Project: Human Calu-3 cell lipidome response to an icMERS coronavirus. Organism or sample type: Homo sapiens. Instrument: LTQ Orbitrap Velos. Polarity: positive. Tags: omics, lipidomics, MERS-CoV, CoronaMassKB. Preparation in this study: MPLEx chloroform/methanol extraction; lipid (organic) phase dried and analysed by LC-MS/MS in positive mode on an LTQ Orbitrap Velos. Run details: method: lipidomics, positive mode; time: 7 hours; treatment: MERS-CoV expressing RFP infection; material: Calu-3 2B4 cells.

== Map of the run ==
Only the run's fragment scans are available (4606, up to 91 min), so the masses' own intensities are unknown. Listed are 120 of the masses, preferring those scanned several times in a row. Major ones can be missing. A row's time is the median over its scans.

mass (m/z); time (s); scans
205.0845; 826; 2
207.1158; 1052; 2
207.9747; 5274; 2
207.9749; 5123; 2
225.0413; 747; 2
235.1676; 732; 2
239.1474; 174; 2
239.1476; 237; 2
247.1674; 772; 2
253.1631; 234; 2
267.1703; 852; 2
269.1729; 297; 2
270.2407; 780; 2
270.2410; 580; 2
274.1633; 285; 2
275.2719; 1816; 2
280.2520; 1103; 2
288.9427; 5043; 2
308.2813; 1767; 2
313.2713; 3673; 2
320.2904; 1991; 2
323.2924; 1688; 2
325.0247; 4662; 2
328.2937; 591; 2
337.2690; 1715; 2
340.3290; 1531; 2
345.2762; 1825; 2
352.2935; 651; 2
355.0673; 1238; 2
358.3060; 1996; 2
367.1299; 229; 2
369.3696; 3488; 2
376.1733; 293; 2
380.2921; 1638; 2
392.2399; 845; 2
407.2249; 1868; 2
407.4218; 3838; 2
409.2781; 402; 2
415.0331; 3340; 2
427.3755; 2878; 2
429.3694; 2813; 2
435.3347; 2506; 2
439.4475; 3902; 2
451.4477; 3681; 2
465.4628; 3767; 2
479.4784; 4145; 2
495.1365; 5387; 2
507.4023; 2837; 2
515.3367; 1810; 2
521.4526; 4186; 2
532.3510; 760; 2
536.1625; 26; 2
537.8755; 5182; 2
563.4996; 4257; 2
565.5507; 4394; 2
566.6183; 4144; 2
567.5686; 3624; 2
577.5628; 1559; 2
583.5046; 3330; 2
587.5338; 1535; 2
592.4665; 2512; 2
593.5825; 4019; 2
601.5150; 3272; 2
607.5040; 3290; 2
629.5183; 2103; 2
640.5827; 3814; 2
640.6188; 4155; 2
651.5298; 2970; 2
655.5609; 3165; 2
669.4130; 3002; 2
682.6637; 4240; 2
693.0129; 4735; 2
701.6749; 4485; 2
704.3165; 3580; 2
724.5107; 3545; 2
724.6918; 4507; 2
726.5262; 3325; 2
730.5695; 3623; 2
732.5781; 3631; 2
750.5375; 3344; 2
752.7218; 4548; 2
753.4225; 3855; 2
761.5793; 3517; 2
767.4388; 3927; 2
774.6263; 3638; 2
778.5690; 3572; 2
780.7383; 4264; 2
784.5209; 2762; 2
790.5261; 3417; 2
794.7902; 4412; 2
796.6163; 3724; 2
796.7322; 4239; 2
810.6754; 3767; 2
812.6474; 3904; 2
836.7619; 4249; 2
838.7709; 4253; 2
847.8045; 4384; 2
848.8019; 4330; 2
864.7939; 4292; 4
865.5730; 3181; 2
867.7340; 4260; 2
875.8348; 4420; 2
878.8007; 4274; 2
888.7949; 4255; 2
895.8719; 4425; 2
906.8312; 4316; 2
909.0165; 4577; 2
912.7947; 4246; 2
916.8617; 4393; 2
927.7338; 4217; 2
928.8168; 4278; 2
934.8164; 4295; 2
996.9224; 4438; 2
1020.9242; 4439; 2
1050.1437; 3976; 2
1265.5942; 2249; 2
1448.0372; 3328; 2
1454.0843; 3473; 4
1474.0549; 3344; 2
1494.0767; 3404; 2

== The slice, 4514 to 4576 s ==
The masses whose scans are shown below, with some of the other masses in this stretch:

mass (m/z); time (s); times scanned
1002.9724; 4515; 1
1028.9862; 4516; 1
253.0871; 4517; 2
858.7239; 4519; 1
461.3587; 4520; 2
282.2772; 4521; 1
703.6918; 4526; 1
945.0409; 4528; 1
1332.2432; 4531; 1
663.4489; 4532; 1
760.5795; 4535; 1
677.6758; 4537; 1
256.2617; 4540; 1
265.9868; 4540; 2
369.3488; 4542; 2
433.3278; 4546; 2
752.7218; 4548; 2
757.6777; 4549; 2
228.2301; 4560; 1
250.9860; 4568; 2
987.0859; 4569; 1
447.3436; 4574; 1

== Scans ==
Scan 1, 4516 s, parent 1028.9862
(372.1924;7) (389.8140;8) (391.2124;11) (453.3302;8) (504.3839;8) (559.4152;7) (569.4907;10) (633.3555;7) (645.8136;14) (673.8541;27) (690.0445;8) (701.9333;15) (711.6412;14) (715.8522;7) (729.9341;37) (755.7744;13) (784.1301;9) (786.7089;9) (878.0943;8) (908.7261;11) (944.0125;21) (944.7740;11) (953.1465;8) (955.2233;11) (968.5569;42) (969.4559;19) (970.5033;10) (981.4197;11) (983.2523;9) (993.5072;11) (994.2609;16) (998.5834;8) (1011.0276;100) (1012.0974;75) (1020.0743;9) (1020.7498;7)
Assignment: Best ion formula, uncertain: C67H130NO5+. A better scan would help confirm this.

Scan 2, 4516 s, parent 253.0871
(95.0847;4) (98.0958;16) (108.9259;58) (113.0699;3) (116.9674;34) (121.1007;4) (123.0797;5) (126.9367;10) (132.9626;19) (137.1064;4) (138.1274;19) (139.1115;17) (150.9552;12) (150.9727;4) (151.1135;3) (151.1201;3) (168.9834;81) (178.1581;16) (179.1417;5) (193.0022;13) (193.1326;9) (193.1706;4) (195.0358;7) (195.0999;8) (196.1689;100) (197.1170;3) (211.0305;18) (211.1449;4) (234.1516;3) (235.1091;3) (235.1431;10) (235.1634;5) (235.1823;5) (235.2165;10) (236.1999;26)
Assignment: Fragments with one fitting formula: 139.1115 C9H15O+.

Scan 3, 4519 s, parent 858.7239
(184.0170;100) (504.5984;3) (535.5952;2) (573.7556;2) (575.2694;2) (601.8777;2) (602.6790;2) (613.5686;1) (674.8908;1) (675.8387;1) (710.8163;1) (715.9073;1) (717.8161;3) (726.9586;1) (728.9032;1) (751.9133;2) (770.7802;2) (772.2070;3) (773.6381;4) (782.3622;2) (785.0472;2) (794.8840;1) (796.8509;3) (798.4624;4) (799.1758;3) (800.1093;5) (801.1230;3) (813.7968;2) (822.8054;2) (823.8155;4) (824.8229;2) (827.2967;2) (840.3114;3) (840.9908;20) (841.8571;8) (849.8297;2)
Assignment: Best ion formula, uncertain: C50H101NO7P+. A better scan would help confirm this.

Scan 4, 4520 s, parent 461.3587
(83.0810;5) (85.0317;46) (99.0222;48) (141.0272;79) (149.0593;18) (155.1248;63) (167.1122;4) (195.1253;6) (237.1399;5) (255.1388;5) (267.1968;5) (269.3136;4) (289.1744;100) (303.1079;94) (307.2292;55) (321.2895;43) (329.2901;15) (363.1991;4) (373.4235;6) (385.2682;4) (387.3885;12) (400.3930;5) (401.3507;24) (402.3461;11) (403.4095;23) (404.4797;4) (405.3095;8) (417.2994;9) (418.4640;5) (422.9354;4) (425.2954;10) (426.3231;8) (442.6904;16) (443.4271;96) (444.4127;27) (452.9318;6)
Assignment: The ion is C29H49O4+. A better scan would help confirm this. Some main peaks are unassigned, so the spectrum may be mixed.

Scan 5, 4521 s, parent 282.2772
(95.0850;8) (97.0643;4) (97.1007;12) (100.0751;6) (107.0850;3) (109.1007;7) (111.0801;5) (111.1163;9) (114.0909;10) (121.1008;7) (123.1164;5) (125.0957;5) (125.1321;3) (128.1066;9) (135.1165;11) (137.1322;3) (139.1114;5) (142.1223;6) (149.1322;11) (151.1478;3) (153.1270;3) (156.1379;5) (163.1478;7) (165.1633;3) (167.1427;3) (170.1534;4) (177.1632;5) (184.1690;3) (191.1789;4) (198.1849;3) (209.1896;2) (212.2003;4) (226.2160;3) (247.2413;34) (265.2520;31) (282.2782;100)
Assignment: Tentatively the lipid FA 18:1 amide (C18H35NO, [M+H]+).
Assigned peaks: 282.2782 = C18H36NO+ precursor; 265.2520 = C18H33O+ (NH3 lost); 247.2413 = C18H31+ (H2O + NH3 lost); 226.2160 = C14H28NO+ (C4H8 lost); 212.2003 = C13H26NO+ (C5H10 lost); 209.1896 = C14H25O+ (C4H11N lost); 198.1849 = C12H24NO+ (C6H12 lost); 184.1690 = C11H22NO+ (C7H14 lost); 170.1534 = C10H20NO+; 167.1427 = C11H19O+; 165.1633 = C12H21+; 156.1379 = C9H18NO+; 153.1270 = C10H17O+; 151.1478 = C11H19+; 149.1322 = C11H17+; 142.1223 = C8H16NO+; 139.1114 = C9H15O+; 137.1322 = C10H17+; 135.1165 = C10H15+; 128.1066 = C7H14NO+; 125.1321 = C9H17+; 125.0957 = C8H13O+; 123.1164 = C9H15+; 121.1008 = C9H13+; 114.0909 = C6H12NO+; 111.1163 = C8H15+; 111.0801 = C7H11O+; 109.1007 = C8H13+; 107.0850 = C8H11+; 100.0751 = C5H10NO+; 97.1007 = C7H13+; 97.0643 = C6H9O+; 95.0850 = C7H11+

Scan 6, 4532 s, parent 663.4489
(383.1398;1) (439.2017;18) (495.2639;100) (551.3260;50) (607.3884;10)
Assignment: Level 2: Tris(2,4-di-tert-butylphenyl)phosphate | C42H63O4P | [M+H]+ | CC(C)(C)c1ccc(OP(=O)(Oc2ccc(C(C)(C)C)cc2C(C)(C)C)Oc2ccc(C(C)(C)C)cc2C(C)(C)C)c(C(C)(C)C)c1.
Assigned peaks: 607.3884 = C38H56O4P+ (C4H8 lost); 551.3260 = C34H48O4P+; 495.2639 = C30H40O4P+; 439.2017 = C26H32O4P+; 383.1398 = C22H24O4P+

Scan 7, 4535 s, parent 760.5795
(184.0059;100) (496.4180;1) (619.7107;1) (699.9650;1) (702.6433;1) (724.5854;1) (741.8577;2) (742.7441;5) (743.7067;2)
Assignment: Best ion formula, uncertain: C42H83NO8P+. A better scan would help confirm this.

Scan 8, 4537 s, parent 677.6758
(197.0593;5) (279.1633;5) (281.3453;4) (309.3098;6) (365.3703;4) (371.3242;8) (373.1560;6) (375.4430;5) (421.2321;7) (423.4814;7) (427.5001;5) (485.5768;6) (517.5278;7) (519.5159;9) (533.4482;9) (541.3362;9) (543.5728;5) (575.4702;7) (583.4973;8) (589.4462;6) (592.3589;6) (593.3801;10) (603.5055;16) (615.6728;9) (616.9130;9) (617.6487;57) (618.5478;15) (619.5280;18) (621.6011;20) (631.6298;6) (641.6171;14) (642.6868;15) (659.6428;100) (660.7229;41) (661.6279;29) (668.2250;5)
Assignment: Reads as inorganic or metal-containing ion.

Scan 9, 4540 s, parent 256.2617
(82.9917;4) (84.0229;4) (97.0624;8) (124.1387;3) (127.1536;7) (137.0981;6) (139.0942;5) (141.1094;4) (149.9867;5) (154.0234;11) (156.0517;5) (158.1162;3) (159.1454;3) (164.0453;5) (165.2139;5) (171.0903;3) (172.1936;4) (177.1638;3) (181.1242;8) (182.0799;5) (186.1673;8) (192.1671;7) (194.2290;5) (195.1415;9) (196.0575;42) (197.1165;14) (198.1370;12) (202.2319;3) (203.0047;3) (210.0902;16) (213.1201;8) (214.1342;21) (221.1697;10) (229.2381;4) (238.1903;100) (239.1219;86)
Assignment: Best ion formula, uncertain: C16H34NO+. Some main peaks are unassigned, so the spectrum may be mixed.

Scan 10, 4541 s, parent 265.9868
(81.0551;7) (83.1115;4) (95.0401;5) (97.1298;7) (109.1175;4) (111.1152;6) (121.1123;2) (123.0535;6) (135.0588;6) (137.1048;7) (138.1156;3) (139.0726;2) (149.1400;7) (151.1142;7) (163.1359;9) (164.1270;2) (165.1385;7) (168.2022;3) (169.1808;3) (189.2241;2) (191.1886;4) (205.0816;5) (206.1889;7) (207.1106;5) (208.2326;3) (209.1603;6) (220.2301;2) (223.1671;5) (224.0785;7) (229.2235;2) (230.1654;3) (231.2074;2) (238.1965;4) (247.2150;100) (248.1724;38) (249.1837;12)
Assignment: Reads as inorganic or metal-containing ion. A better scan would help confirm this.

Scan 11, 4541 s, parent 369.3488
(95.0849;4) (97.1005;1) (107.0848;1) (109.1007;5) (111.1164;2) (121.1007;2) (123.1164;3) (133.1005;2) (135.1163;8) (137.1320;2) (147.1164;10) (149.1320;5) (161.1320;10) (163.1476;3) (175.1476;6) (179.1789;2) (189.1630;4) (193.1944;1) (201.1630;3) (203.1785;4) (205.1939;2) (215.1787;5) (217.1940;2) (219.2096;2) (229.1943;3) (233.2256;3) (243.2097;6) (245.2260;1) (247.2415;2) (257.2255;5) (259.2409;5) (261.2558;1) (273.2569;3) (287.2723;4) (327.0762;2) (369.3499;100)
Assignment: The ion is C27H45+. Likely class: Steroids and steroid derivatives.
Assigned peaks: 369.3499 = C27H45+ precursor; 287.2723 = C21H35+ (C6H10 lost); 273.2569 = C20H33+ (C7H12 lost); 261.2558 = C19H33+; 259.2409 = C19H31+; 257.2255 = C19H29+; 247.2415 = C18H31+; 245.2260 = C18H29+; 243.2097 = C18H27+; 233.2256 = C17H29+; 229.1943 = C17H25+; 219.2096 = C16H27+; 217.1940 = C16H25+; 215.1787 = C16H23+; 205.1939 = C15H25+; 203.1785 = C15H23+; 201.1630 = C15H21+; 193.1944 = C14H25+; 189.1630 = C14H21+; 179.1789 = C13H23+; 175.1476 = C13H19+; 163.1476 = C12H19+; 161.1320 = C12H17+; 149.1320 = C11H17+; 147.1164 = C11H15+; 137.1320 = C10H17+; 135.1163 = C10H15+; 133.1005 = C10H13+; 123.1164 = C9H15+; 121.1007 = C9H13+; 111.1164 = C8H15+; 109.1007 = C8H13+; 107.0848 = C8H11+; 97.1005 = C7H13+; 95.0849 = C7H11+

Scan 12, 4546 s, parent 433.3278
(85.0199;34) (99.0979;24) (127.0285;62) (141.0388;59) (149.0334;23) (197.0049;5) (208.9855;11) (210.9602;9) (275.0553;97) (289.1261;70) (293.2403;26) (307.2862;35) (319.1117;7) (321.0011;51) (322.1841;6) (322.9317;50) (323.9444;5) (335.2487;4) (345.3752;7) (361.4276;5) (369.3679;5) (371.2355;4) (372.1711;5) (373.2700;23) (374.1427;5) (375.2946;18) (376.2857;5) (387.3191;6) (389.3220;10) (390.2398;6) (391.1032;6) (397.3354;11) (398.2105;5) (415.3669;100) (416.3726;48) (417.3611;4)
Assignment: Best ion formula, uncertain: C27H45O4+. A better scan would help confirm this. Some main peaks are unassigned, so the spectrum may be mixed.

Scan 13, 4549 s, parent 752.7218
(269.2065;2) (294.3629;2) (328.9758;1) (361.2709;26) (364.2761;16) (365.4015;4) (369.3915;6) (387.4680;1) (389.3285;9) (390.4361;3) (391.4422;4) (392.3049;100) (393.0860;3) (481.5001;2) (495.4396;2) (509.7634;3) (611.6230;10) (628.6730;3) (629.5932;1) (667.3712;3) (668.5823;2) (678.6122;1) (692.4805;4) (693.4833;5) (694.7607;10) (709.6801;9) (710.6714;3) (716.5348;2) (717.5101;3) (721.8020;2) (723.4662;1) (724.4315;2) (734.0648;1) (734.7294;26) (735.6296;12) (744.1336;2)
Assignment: Best ion formula, uncertain: C51H94NO2+.

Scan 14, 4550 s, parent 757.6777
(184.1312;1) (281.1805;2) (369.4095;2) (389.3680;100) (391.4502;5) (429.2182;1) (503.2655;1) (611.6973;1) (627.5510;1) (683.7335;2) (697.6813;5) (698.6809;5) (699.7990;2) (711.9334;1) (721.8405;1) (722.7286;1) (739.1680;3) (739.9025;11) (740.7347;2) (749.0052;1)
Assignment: Best ion formula, uncertain: C51H90NaO2+. A better scan would help confirm this. Some main peaks are unassigned, so the spectrum may be mixed.

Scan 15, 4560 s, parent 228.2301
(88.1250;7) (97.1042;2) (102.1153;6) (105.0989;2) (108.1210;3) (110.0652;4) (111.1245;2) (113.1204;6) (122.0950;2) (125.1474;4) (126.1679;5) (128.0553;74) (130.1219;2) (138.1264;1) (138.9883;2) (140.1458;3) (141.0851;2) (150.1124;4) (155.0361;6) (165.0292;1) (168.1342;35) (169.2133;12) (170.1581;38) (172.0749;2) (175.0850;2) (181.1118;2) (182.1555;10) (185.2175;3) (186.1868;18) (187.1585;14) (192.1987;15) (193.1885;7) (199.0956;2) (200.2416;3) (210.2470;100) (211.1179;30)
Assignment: Best ion formula, uncertain: C14H30NO+. A better scan would help confirm this. Some main peaks are unassigned, so the spectrum may be mixed.

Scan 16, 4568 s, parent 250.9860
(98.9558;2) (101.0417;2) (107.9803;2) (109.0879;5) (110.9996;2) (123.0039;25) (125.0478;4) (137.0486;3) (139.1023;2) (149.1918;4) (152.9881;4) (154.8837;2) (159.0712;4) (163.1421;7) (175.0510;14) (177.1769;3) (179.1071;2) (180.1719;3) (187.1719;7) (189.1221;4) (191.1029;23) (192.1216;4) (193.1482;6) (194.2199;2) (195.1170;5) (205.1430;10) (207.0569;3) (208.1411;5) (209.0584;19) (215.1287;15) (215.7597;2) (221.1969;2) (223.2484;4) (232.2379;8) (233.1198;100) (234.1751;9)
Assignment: Reads as inorganic or metal-containing ion. A better scan would help confirm this.

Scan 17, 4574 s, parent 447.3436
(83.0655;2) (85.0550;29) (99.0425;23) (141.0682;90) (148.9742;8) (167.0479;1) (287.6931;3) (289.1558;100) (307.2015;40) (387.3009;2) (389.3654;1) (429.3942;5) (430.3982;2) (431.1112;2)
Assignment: Best ion formula, uncertain: C28H47O4+. A better scan would help confirm this. Some main peaks are unassigned, so the spectrum may be mixed.

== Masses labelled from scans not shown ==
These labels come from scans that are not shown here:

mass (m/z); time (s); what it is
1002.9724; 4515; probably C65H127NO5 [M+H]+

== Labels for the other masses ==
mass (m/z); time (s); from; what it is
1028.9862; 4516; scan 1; tentatively C67H130NO5+
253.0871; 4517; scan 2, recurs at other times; no label (perhaps background, or a peak's tail)
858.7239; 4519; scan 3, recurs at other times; tentatively C50H101NO7P+ (perhaps background, or a peak's tail)
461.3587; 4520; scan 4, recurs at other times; probably C29H49O4+ (the spectrum may be mixed) (perhaps background, or a peak's tail)
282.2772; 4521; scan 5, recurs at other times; tentatively FA 18:1 amide, C18H35NO [M+H]+, usually a lab contaminant (perhaps background, or a peak's tail)
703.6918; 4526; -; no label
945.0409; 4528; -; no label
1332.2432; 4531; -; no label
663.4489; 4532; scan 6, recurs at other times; putatively Tris(2,4-di-tert-butylphenyl)phosphate, C42H63O4P [M+H]+, usually a lab contaminant (perhaps background, or a peak's tail)
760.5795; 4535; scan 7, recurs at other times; tentatively C42H83NO8P+ (perhaps background, or a peak's tail)
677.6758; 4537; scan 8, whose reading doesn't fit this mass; no label
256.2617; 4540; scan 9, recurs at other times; tentatively C16H34NO+ (the spectrum may be mixed) (perhaps background, or a peak's tail)
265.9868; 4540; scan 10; probably an inorganic or metal-containing ion
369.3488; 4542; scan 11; C27H45+
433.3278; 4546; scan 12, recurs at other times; tentatively C27H45O4+ (the spectrum may be mixed) (perhaps background, or a peak's tail)
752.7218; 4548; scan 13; tentatively C51H94NO2+
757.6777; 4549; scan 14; tentatively C51H90NaO2+ (the spectrum may be mixed)
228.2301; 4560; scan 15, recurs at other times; tentatively C14H30NO+ (the spectrum may be mixed) (perhaps background, or a peak's tail)
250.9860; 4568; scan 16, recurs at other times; probably an inorganic or metal-containing ion (perhaps background, or a peak's tail)
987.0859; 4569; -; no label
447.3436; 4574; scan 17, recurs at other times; tentatively C28H47O4+ (the spectrum may be mixed) (perhaps background, or a peak's tail)